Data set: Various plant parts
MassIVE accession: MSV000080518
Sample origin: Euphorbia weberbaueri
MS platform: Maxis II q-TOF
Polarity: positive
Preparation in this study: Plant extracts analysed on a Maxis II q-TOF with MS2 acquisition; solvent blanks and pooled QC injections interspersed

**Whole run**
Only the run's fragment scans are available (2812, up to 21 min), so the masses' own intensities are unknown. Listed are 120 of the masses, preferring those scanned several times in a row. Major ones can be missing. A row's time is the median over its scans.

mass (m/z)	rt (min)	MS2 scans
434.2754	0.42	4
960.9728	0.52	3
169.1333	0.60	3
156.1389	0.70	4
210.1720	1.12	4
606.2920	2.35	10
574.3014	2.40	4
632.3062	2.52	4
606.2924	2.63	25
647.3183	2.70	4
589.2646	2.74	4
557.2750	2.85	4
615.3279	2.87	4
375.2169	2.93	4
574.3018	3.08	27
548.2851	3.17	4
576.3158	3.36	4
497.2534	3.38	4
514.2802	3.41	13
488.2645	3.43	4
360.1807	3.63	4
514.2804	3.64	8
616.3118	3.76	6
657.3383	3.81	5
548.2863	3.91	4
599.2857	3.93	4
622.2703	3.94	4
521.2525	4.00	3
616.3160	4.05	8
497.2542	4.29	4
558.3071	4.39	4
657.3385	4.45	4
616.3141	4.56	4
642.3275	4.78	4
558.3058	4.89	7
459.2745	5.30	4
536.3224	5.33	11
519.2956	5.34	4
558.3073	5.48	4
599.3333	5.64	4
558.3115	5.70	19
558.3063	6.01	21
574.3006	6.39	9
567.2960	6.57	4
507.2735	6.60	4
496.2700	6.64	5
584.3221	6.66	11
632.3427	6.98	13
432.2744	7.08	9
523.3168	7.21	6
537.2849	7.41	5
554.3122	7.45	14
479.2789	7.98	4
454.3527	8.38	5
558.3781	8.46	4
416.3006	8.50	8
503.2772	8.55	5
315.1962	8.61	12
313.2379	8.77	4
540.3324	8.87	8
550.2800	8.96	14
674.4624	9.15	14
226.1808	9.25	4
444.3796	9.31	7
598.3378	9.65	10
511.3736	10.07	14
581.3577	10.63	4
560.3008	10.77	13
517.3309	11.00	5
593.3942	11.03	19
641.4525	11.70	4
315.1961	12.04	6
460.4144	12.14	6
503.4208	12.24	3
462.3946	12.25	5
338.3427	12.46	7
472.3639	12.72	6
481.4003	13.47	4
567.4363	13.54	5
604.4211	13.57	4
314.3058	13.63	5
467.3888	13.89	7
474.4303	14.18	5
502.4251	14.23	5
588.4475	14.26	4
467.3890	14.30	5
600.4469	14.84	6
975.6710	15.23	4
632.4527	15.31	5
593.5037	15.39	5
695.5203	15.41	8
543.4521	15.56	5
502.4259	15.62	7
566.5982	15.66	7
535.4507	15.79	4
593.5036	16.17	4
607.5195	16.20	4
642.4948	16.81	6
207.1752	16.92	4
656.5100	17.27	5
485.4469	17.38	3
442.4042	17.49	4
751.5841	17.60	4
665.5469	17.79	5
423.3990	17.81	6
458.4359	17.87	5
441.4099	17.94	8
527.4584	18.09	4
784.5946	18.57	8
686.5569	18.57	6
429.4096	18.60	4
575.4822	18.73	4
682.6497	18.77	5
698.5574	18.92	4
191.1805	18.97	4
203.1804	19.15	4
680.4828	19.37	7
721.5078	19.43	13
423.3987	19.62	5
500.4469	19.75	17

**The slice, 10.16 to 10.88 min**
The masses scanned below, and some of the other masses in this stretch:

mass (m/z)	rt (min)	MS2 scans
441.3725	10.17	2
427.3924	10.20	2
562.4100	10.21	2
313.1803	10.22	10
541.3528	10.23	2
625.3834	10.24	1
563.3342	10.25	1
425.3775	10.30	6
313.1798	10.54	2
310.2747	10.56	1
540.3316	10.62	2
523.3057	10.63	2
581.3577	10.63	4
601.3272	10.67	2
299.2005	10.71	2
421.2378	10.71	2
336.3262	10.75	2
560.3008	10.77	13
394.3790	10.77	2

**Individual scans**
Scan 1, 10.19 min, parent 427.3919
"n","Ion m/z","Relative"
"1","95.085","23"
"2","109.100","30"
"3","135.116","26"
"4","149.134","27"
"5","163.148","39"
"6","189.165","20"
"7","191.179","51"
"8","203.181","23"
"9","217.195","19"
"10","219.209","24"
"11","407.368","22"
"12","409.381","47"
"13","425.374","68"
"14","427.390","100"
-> Ion formula C30H51O+; adduct and structure open. Estimated probability 1.00. Class: Prenol lipids.
Assigned peaks: 427.390 precursor; 409.381 C30H49+ loss of H2O; 219.209 C16H27+; 217.195 C16H25+; 203.181 C15H23+; 191.179 C14H23+; 189.165 C14H21+; 163.148 C12H19+; 149.134 C11H17+; 135.116 C10H15+; 109.100 C8H13+; 95.085 C7H11+

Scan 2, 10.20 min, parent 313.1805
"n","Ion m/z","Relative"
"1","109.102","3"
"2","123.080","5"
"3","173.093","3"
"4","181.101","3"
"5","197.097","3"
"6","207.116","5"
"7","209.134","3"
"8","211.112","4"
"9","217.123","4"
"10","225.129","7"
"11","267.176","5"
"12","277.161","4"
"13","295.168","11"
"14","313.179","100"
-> Ion formula probably C20H25O3+. Estimated probability 0.76.
Assigned peaks: 313.179 precursor; 295.168 C20H23O2+ loss of H2O; 277.161 C20H21O+ loss of 2 H2O; 267.176 C19H23O+ loss of CH2O2; 225.129 C16H17O+ loss of C4H8O2; 217.123 C14H17O2+ loss of C6H8O; 211.112 C15H15O+; 209.134 C16H17+; 207.116 C16H15+; 197.097 C14H13O+; 181.101 C14H13+; 123.080 C8H11O+; 109.102 C8H13+

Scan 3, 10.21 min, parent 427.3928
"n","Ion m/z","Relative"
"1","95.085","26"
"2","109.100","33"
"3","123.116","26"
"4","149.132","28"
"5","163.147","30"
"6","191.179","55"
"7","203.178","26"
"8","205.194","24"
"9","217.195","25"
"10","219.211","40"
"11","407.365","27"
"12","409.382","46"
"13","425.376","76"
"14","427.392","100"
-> Ion formula C30H51O+; adduct and structure open. Estimated probability 1.00. Class: Prenol lipids.
Assigned peaks: 427.392 precursor; 409.382 C30H49+ loss of H2O; 219.211 C16H27+; 217.195 C16H25+; 205.194 C15H25+; 203.178 C15H23+; 191.179 C14H23+; 163.147 C12H19+; 149.132 C11H17+; 123.116 C9H15+; 109.100 C8H13+; 95.085 C7H11+

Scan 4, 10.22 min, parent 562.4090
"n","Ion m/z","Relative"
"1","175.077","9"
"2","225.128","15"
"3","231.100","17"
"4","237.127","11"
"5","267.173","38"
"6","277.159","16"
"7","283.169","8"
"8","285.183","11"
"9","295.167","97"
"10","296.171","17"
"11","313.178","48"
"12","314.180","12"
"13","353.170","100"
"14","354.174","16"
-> Ion C33H56NO6+, likely [M+NH4]+ of C33H52O6; structure open. Estimated probability 0.78.
Assigned peaks: 295.167 C20H23O2+; 285.183 C19H25O2+; 283.169 C19H23O2+; 277.159 C20H21O+; 267.173 C19H23O+; 237.127 C17H17O+; 231.100 C14H15O3+; 225.128 C16H17O+

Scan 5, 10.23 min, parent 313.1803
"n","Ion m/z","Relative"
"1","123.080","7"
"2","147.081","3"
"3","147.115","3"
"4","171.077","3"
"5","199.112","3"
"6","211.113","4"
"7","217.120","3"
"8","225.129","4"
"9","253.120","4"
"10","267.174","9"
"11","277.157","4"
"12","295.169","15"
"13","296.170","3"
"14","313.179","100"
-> Ion formula probably C20H25O3+. Estimated probability 0.74.
Assigned peaks: 313.179 precursor; 295.169 C20H23O2+ loss of H2O; 277.157 C20H21O+ loss of 2 H2O; 267.174 C19H23O+ loss of CH2O2; 253.120 C17H17O2+ loss of C3H8O; 225.129 C16H17O+ loss of C4H8O2; 217.120 C14H17O2+ loss of C6H8O; 211.113 C15H15O+; 199.112 C14H15O+; 147.115 C11H15+; 147.081 C10H11O+; 123.080 C8H11O+

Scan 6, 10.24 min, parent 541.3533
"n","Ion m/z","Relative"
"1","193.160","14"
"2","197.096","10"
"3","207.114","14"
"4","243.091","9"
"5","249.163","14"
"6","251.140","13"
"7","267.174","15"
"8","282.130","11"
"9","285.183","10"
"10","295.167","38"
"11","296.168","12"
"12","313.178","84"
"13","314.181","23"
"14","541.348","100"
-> Ion formula probably C31H50NaO6+. This ion alone may not settle the call. Estimated probability 0.59.
Assigned peaks: 541.348 precursor; 193.160 C13H21O+

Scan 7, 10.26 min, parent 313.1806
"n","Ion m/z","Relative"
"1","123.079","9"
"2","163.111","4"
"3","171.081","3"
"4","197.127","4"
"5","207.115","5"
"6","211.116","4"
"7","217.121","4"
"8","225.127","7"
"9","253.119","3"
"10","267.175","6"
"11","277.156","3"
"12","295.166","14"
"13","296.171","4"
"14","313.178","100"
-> Ion formula probably C20H25O3+. Estimated probability 0.76.
Assigned peaks: 313.178 precursor; 295.166 C20H23O2+ loss of H2O; 277.156 C20H21O+ loss of 2 H2O; 267.175 C19H23O+ loss of CH2O2; 253.119 C17H17O2+ loss of C3H8O; 225.127 C16H17O+ loss of C4H8O2; 217.121 C14H17O2+ loss of C6H8O; 207.115 C16H15+; 171.081 C12H11O+; 163.111 C11H15O+; 123.079 C8H11O+

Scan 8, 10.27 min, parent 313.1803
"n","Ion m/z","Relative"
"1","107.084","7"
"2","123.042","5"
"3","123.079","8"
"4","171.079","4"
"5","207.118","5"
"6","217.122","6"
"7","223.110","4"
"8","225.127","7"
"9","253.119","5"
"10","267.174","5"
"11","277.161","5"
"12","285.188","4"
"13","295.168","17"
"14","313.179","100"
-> Ion formula C20H25O3+; adduct and structure open. This scan alone may not settle the call. Estimated probability 0.96.
Assigned peaks: 313.179 precursor; 295.168 C20H23O2+ loss of H2O; 277.161 C20H21O+ loss of 2 H2O; 267.174 C19H23O+ loss of CH2O2; 225.127 C16H17O+ loss of C4H8O2; 223.110 C16H15O+ loss of C4H10O2; 217.122 C14H17O2+ loss of C6H8O; 207.118 C16H15+; 171.079 C12H11O+; 123.079 C8H11O+; 123.042 C7H7O2+; 107.084 C8H11+

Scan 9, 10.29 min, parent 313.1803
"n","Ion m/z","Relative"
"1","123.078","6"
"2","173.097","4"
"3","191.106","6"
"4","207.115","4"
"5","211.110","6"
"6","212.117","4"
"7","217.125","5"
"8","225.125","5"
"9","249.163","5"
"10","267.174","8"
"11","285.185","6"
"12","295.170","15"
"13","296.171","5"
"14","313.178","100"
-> Ion formula C20H25O3+; adduct and structure open. Estimated probability 0.98.
Assigned peaks: 313.178 precursor; 295.170 C20H23O2+ loss of H2O; 285.185 C19H25O2+ loss of CO; 267.174 C19H23O+ loss of CH2O2; 249.163 C19H21+ loss of CH2O2 + H2O; 225.125 C16H17O+ loss of C4H8O2; 211.110 C15H15O+; 207.115 C16H15+; 191.106 C12H15O2+; 173.097 C12H13O+

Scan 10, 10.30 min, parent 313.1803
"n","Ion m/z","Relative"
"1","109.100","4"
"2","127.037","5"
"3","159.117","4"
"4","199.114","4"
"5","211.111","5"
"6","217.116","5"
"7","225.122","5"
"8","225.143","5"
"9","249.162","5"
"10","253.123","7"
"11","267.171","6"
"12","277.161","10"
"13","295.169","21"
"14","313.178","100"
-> Ion C20H25O3+, likely [M+H]+ of C20H24O3; structure open. Estimated probability 0.76.
Assigned peaks: 313.178 precursor; 295.169 C20H23O2+ loss of H2O; 277.161 C20H21O+ loss of 2 H2O; 267.171 C19H23O+ loss of CH2O2; 253.123 C17H17O2+ loss of C3H8O; 249.162 C19H21+ loss of CH2O2 + H2O; 211.111 C15H15O+; 159.117 C12H15+; 127.037 C6H7O3+; 109.100 C8H13+

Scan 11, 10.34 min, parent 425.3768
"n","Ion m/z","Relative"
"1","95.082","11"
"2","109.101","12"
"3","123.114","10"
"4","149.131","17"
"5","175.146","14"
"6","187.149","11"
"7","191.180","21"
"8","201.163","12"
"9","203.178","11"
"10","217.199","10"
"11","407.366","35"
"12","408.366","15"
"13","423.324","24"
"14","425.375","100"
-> Ion formula C30H49O+; adduct and structure open.

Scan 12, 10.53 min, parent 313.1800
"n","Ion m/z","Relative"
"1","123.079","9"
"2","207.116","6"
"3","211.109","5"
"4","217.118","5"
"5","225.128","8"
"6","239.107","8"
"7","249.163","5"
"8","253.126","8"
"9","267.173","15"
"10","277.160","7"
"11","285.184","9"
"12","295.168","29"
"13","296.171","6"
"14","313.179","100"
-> Ion C20H25O3+, likely [M+H]+ of C20H24O3; structure open. Estimated probability 0.75.
Assigned peaks: 313.179 precursor; 295.168 C20H23O2+ loss of H2O; 285.184 C19H25O2+ loss of CO; 277.160 C20H21O+ loss of 2 H2O; 267.173 C19H23O+ loss of CH2O2; 249.163 C19H21+ loss of CH2O2 + H2O; 239.107 C16H15O2+ loss of C4H10O; 225.128 C16H17O+ loss of C4H8O2; 207.116 C16H15+; 123.079 C8H11O+

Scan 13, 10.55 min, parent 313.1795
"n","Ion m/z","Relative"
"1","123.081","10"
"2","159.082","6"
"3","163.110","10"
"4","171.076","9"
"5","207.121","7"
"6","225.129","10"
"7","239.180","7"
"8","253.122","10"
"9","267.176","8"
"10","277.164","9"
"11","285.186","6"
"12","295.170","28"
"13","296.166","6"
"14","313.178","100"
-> Ion C20H25O3+, likely [M+H]+ of C20H24O3; structure open. Estimated probability 0.78.
Assigned peaks: 313.178 precursor; 295.170 C20H23O2+ loss of H2O; 285.186 C19H25O2+ loss of CO; 267.176 C19H23O+ loss of CH2O2; 253.122 C17H17O2+ loss of C3H8O; 239.180 C18H23+ loss of C2H2O3; 225.129 C16H17O+ loss of C4H8O2; 163.110 C11H15O+; 159.082 C11H11O+; 123.081 C8H11O+

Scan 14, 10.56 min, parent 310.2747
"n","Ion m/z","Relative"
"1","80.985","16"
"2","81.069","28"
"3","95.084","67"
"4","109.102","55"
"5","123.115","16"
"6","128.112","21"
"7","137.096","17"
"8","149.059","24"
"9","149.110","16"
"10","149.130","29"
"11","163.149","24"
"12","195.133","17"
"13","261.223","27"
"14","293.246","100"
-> Ion formula C19H36NO2+; adduct and structure open.

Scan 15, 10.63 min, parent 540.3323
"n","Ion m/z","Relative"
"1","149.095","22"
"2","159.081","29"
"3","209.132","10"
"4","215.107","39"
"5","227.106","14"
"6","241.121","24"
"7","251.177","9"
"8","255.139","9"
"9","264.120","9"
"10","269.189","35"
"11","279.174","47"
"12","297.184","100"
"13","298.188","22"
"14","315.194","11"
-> Ion C32H46NO6+, likely [M+NH4]+ of C32H42O6; structure open. This scan alone may not settle the call. Estimated probability 0.82.
Assigned peaks: 315.194 C20H27O3+; 297.184 C20H25O2+; 279.174 C20H23O+; 269.189 C19H25O+; 264.120 C14H18NO4+; 255.139 C17H19O2+; 251.177 C19H23+; 241.121 C16H17O2+; 227.106 C15H15O2+; 215.107 C14H15O2+; 209.132 C16H17+; 159.081 C11H11O+; 149.095 C10H13O+

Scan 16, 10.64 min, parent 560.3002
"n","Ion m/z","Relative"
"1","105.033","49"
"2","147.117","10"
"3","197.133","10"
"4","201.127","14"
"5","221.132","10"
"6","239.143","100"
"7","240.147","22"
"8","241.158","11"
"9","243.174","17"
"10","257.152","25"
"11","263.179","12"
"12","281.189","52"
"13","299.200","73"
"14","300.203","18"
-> Ion C34H42NO6+, likely [M+NH4]+ of C34H38O6; structure open. Estimated probability 0.99.
Assigned peaks: 299.200 C20H27O2+; 281.189 C20H25O+; 263.179 C20H23+; 257.152 C17H21O2+; 243.174 C17H23O+; 241.158 C17H21O+; 239.143 C17H19O+; 221.132 C17H17+; 201.127 C14H17O+; 197.133 C15H17+; 147.117 C11H15+; 105.033 C7H5O+

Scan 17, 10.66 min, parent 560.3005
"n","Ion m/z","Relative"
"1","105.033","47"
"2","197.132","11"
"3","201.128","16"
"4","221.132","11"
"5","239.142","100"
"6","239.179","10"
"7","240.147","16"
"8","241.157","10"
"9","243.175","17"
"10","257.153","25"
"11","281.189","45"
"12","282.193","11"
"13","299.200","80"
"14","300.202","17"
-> Ion C34H42NO6+, likely [M+NH4]+ of C34H38O6; structure open. Estimated probability 0.99.
Assigned peaks: 299.200 C20H27O2+; 281.189 C20H25O+; 257.153 C17H21O2+; 243.175 C17H23O+; 241.157 C17H21O+; 239.179 C18H23+; 239.142 C17H19O+; 221.132 C17H17+; 201.128 C14H17O+; 197.132 C15H17+; 105.033 C7H5O+

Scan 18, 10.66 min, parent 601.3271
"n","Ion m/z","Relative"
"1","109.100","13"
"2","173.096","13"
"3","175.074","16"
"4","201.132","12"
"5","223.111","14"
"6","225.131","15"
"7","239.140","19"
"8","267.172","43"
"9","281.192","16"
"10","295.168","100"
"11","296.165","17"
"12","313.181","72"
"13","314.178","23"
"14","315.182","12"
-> Ion formula C36H45N2O6+; adduct and structure open. This ion alone may not settle the call. Estimated probability 0.96.
Assigned peaks: 313.181 C20H25O3+; 296.165 C19H22NO2+; 281.192 C20H25O+; 239.140 C12H19N2O3+; 225.131 C9H21O6+; 223.111 C16H15O+; 175.074 C11H11O2+; 173.096 C12H13O+; 109.100 C8H13+

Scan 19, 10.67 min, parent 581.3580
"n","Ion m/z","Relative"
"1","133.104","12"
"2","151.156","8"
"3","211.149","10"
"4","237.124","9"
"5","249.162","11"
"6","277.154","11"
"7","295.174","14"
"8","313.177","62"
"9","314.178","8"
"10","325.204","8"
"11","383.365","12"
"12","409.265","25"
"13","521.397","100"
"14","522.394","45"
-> Ion formula probably C34H49N2O6+. This ion alone may not settle the call.

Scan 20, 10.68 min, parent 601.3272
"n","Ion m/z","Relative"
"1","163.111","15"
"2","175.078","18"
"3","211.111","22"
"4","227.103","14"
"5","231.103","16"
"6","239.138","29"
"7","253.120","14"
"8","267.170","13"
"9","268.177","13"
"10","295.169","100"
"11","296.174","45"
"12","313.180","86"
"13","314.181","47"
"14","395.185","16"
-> Ion formula C36H45N2O6+; adduct and structure open. This ion alone may not settle the call. Estimated probability 0.93.
Assigned peaks: 395.185 C24H27O5+; 313.180 C20H25O3+; 295.169 C20H23O2+; 268.177 C11H26NO6+; 267.170 C14H23N2O3+; 239.138 C12H19N2O3+; 231.103 C14H15O3+; 227.103 C10H15N2O4+; 211.111 C15H15O+; 163.111 C11H15O+

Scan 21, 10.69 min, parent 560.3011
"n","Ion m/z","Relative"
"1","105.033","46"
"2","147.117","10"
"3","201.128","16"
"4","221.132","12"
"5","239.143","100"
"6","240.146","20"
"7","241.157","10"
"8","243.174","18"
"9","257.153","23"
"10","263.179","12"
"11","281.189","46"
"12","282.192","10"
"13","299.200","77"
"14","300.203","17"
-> Ion C34H42NO6+, likely [M+NH4]+ of C34H38O6; structure open. Estimated probability 0.99.
Assigned peaks: 299.200 C20H27O2+; 281.189 C20H25O+; 263.179 C20H23+; 257.153 C17H21O2+; 243.174 C17H23O+; 241.157 C17H21O+; 239.143 C17H19O+; 221.132 C17H17+; 201.128 C14H17O+; 147.117 C11H15+; 105.033 C7H5O+

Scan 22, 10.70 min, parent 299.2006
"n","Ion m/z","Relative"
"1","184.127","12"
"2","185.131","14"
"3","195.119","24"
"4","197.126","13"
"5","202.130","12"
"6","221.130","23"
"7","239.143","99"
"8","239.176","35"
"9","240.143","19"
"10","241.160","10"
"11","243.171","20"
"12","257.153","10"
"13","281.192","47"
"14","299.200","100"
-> Ion formula probably C20H27O2+. Estimated probability 0.88.
Assigned peaks: 299.200 precursor; 281.192 C20H25O+ loss of H2O; 257.153 C17H21O2+ loss of C3H6; 241.160 C17H21O+ loss of C3H6O; 239.143 C17H19O+ loss of C3H8O; 221.130 C17H17+; 195.119 C15H15+; 185.131 C14H17+

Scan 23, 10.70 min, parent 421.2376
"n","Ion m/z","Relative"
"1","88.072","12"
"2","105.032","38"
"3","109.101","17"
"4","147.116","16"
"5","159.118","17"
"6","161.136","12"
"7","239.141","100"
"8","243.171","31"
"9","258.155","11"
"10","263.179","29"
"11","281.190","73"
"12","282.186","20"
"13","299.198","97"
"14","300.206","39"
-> Ion formula probably C27H33O4+. Estimated probability 0.60.
Assigned peaks: 299.198 C20H27O2+; 281.190 C20H25O+; 263.179 C20H23+; 239.141 C17H19O+; 159.118 C12H15+; 147.116 C11H15+; 109.101 C8H13+; 105.032 C7H5O+

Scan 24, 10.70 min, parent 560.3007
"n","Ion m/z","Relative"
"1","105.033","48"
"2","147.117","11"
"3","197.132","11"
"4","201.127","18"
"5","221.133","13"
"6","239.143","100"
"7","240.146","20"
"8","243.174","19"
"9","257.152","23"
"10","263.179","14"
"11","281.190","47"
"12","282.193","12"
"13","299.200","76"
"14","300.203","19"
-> Ion C34H42NO6+, likely [M+NH4]+ of C34H38O6; structure open. Estimated probability 0.99.
Assigned peaks: 299.200 C20H27O2+; 281.190 C20H25O+; 263.179 C20H23+; 257.152 C17H21O2+; 243.174 C17H23O+; 239.143 C17H19O+; 221.133 C17H17+; 201.127 C14H17O+; 197.132 C15H17+; 147.117 C11H15+; 105.033 C7H5O+

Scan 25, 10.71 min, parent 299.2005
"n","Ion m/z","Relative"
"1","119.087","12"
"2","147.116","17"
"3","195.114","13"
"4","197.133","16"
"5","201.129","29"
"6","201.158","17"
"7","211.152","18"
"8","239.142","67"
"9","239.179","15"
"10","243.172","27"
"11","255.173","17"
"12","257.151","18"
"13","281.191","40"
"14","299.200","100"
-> Ion formula C20H27O2+; adduct and structure open. Estimated probability 0.99.
Assigned peaks: 299.200 precursor; 281.191 C20H25O+ loss of H2O; 257.151 C17H21O2+ loss of C3H6; 255.173 C18H23O+ loss of C2H4O; 243.172 C17H23O+ loss of C3H4O; 239.179 C18H23+ loss of C2H4O2; 239.142 C17H19O+ loss of C3H8O; 201.129 C14H17O+ loss of C6H10O; 197.133 C15H17+; 147.116 C11H15+; 119.087 C9H11+

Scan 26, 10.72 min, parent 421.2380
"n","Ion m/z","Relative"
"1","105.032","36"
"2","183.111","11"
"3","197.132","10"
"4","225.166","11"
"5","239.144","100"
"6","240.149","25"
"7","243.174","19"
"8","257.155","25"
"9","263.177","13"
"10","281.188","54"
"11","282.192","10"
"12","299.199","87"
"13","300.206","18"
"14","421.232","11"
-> Ion formula probably C27H33O4+. Estimated probability 0.60.
Assigned peaks: 421.232 precursor; 299.199 C20H27O2+; 281.188 C20H25O+; 263.177 C20H23+; 257.155 C17H21O2+; 243.174 C17H23O+; 239.144 C17H19O+; 225.166 C17H21+; 197.132 C15H17+; 105.032 C7H5O+

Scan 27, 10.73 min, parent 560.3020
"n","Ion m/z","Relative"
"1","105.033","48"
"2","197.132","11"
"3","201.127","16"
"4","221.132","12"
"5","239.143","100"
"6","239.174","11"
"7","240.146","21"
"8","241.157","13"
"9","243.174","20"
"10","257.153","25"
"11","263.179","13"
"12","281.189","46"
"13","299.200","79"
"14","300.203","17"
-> Ion C34H42NO6+, likely [M+NH4]+ of C34H38O6; structure open. Estimated probability 0.99.
Assigned peaks: 299.200 C20H27O2+; 281.189 C20H25O+; 263.179 C20H23+; 257.153 C17H21O2+; 243.174 C17H23O+; 241.157 C17H21O+; 239.143 C17H19O+; 221.132 C17H17+; 201.127 C14H17O+; 197.132 C15H17+; 105.033 C7H5O+

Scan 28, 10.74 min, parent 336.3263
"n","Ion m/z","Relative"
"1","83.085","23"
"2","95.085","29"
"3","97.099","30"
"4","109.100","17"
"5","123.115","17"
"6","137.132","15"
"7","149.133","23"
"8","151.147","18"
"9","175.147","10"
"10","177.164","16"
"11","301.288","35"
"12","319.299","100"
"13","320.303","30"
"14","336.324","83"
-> Ion formula probably C22H42NO+. Estimated probability 0.87.
Assigned peaks: 336.324 precursor; 319.299 C22H39O+ loss of NH3; 301.288 C22H37+ loss of H2O + NH3; 177.164 C13H21+; 175.147 C13H19+; 151.147 C11H19+; 149.133 C11H17+; 137.132 C10H17+; 123.115 C9H15+; 109.100 C8H13+; 95.085 C7H11+; 83.085 C6H11+

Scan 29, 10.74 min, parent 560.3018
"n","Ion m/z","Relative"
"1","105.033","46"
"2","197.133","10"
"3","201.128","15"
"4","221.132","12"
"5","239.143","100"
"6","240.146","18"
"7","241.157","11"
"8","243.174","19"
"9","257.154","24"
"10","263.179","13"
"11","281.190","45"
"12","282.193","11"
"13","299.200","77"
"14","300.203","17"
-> Ion C34H42NO6+, likely [M+NH4]+ of C34H38O6; structure open. Estimated probability 0.99.
Assigned peaks: 299.200 C20H27O2+; 281.190 C20H25O+; 263.179 C20H23+; 257.154 C17H21O2+; 243.174 C17H23O+; 241.157 C17H21O+; 239.143 C17H19O+; 221.132 C17H17+; 201.128 C14H17O+; 197.133 C15H17+; 105.033 C7H5O+

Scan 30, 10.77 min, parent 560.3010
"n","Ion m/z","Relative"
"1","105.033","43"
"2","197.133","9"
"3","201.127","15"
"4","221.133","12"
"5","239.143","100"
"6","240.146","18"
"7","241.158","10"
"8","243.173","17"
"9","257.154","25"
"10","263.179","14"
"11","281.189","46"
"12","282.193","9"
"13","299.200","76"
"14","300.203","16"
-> Ion C34H42NO6+, likely [M+NH4]+ of C34H38O6; structure open. Estimated probability 0.99.
Assigned peaks: 299.200 C20H27O2+; 281.189 C20H25O+; 263.179 C20H23+; 257.154 C17H21O2+; 243.173 C17H23O+; 241.158 C17H21O+; 239.143 C17H19O+; 221.133 C17H17+; 201.127 C14H17O+; 197.133 C15H17+; 105.033 C7H5O+

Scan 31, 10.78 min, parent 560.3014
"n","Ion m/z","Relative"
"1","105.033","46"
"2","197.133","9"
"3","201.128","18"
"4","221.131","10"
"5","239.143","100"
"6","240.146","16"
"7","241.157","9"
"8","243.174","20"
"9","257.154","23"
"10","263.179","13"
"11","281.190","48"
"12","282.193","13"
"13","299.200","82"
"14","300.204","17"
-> Ion C34H42NO6+, likely [M+NH4]+ of C34H38O6; structure open. Estimated probability 0.99.
Assigned peaks: 299.200 C20H27O2+; 281.190 C20H25O+; 263.179 C20H23+; 257.154 C17H21O2+; 243.174 C17H23O+; 241.157 C17H21O+; 239.143 C17H19O+; 221.131 C17H17+; 201.128 C14H17O+; 197.133 C15H17+; 105.033 C7H5O+

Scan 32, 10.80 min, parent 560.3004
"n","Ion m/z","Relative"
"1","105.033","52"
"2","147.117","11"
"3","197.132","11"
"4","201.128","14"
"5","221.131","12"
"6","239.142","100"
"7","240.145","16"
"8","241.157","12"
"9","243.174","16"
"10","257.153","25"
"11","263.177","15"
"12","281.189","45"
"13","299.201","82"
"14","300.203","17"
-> Ion C34H42NO6+, likely [M+NH4]+ of C34H38O6; structure open. Estimated probability 0.99.
Assigned peaks: 299.201 C20H27O2+; 281.189 C20H25O+; 263.177 C20H23+; 257.153 C17H21O2+; 243.174 C17H23O+; 241.157 C17H21O+; 239.142 C17H19O+; 221.131 C17H17+; 201.128 C14H17O+; 197.132 C15H17+; 147.117 C11H15+; 105.033 C7H5O+

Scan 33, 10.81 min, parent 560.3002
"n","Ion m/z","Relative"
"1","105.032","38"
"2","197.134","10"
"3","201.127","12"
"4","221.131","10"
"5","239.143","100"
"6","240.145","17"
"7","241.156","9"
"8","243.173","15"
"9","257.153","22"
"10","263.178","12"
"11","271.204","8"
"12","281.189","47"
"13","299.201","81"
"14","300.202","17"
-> Ion C34H42NO6+, likely [M+NH4]+ of C34H38O6; structure open. Estimated probability 0.99.
Assigned peaks: 299.201 C20H27O2+; 281.189 C20H25O+; 271.204 C19H27O+; 263.178 C20H23+; 257.153 C17H21O2+; 243.173 C17H23O+; 241.156 C17H21O+; 239.143 C17H19O+; 221.131 C17H17+; 201.127 C14H17O+; 197.134 C15H17+; 105.032 C7H5O+

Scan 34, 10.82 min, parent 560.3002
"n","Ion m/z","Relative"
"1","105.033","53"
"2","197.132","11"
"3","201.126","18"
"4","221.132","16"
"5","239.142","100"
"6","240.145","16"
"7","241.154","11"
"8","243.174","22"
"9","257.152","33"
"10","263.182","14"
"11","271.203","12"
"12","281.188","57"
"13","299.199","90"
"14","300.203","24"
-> Ion C34H42NO6+, likely [M+NH4]+ of C34H38O6; structure open. Estimated probability 0.99.
Assigned peaks: 299.199 C20H27O2+; 281.188 C20H25O+; 271.203 C19H27O+; 263.182 C13H27O5+; 257.152 C17H21O2+; 243.174 C17H23O+; 239.142 C17H19O+; 221.132 C17H17+; 201.126 C14H17O+; 197.132 C15H17+; 105.033 C7H5O+

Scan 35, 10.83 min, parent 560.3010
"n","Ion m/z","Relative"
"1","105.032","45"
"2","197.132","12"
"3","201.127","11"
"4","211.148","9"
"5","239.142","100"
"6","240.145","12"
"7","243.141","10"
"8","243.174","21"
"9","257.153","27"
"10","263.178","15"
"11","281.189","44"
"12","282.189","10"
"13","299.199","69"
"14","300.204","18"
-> Ion C34H42NO6+, likely [M+NH4]+ of C34H38O6; structure open. Estimated probability 0.98.
Assigned peaks: 299.199 C20H27O2+; 282.189 C12H28NO6+; 281.189 C20H25O+; 263.178 C20H23+; 257.153 C17H21O2+; 243.174 C17H23O+; 239.142 C17H19O+; 211.148 C16H19+; 201.127 C14H17O+; 197.132 C15H17+; 105.032 C7H5O+

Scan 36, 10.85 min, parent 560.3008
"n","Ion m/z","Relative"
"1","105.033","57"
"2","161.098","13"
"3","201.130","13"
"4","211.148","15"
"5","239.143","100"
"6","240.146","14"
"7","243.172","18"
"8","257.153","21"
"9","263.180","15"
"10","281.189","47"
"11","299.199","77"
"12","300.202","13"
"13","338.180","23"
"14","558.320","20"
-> Ion C34H42NO6+, likely [M+NH4]+ of C34H38O6; structure open. Estimated probability 0.97.
Assigned peaks: 299.199 C20H27O2+; 281.189 C20H25O+; 263.180 C20H23+; 257.153 C17H21O2+; 243.172 C17H23O+; 239.143 C17H19O+; 211.148 C16H19+; 105.033 C7H5O+

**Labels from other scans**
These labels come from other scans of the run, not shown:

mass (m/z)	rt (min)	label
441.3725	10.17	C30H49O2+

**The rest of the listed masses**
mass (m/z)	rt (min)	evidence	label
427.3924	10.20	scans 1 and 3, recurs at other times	C30H51O+ (perhaps background, or a peak's tail)
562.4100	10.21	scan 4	probably C33H52O6 [M+NH4]+
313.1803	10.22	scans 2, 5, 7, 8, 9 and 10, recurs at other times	probably C20H24O3 [M+H]+ (perhaps background, or a peak's tail)
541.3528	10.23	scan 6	tentatively C31H50NaO6+
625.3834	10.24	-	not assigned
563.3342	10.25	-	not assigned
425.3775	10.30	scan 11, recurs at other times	probably C30H49O+ (perhaps background, or a peak's tail)
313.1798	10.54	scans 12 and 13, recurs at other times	probably C20H24O3 [M+H]+ (perhaps background, or a peak's tail)
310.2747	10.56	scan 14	probably C19H36NO2+
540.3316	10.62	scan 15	probably C32H42O6 [M+NH4]+
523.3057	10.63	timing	probably [M+H]+ of the molecule that gives 540.3316 (C32H42O6)
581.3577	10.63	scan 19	tentatively C34H49N2O6+
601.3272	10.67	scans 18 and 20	probably C36H45N2O6+
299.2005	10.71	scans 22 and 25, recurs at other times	tentatively C20H27O2+ (perhaps background, or a peak's tail)
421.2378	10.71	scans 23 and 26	tentatively C27H33O4+
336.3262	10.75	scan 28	tentatively C22H42NO+
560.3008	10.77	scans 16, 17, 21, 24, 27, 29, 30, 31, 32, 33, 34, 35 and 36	probably C34H38O6 [M+NH4]+
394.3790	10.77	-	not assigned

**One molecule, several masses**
- At 10.62 min, 2 masses probably come from one molecule, C32H42O6: 540.3316 [M+NH4]+ and 523.3057 [M+H]+.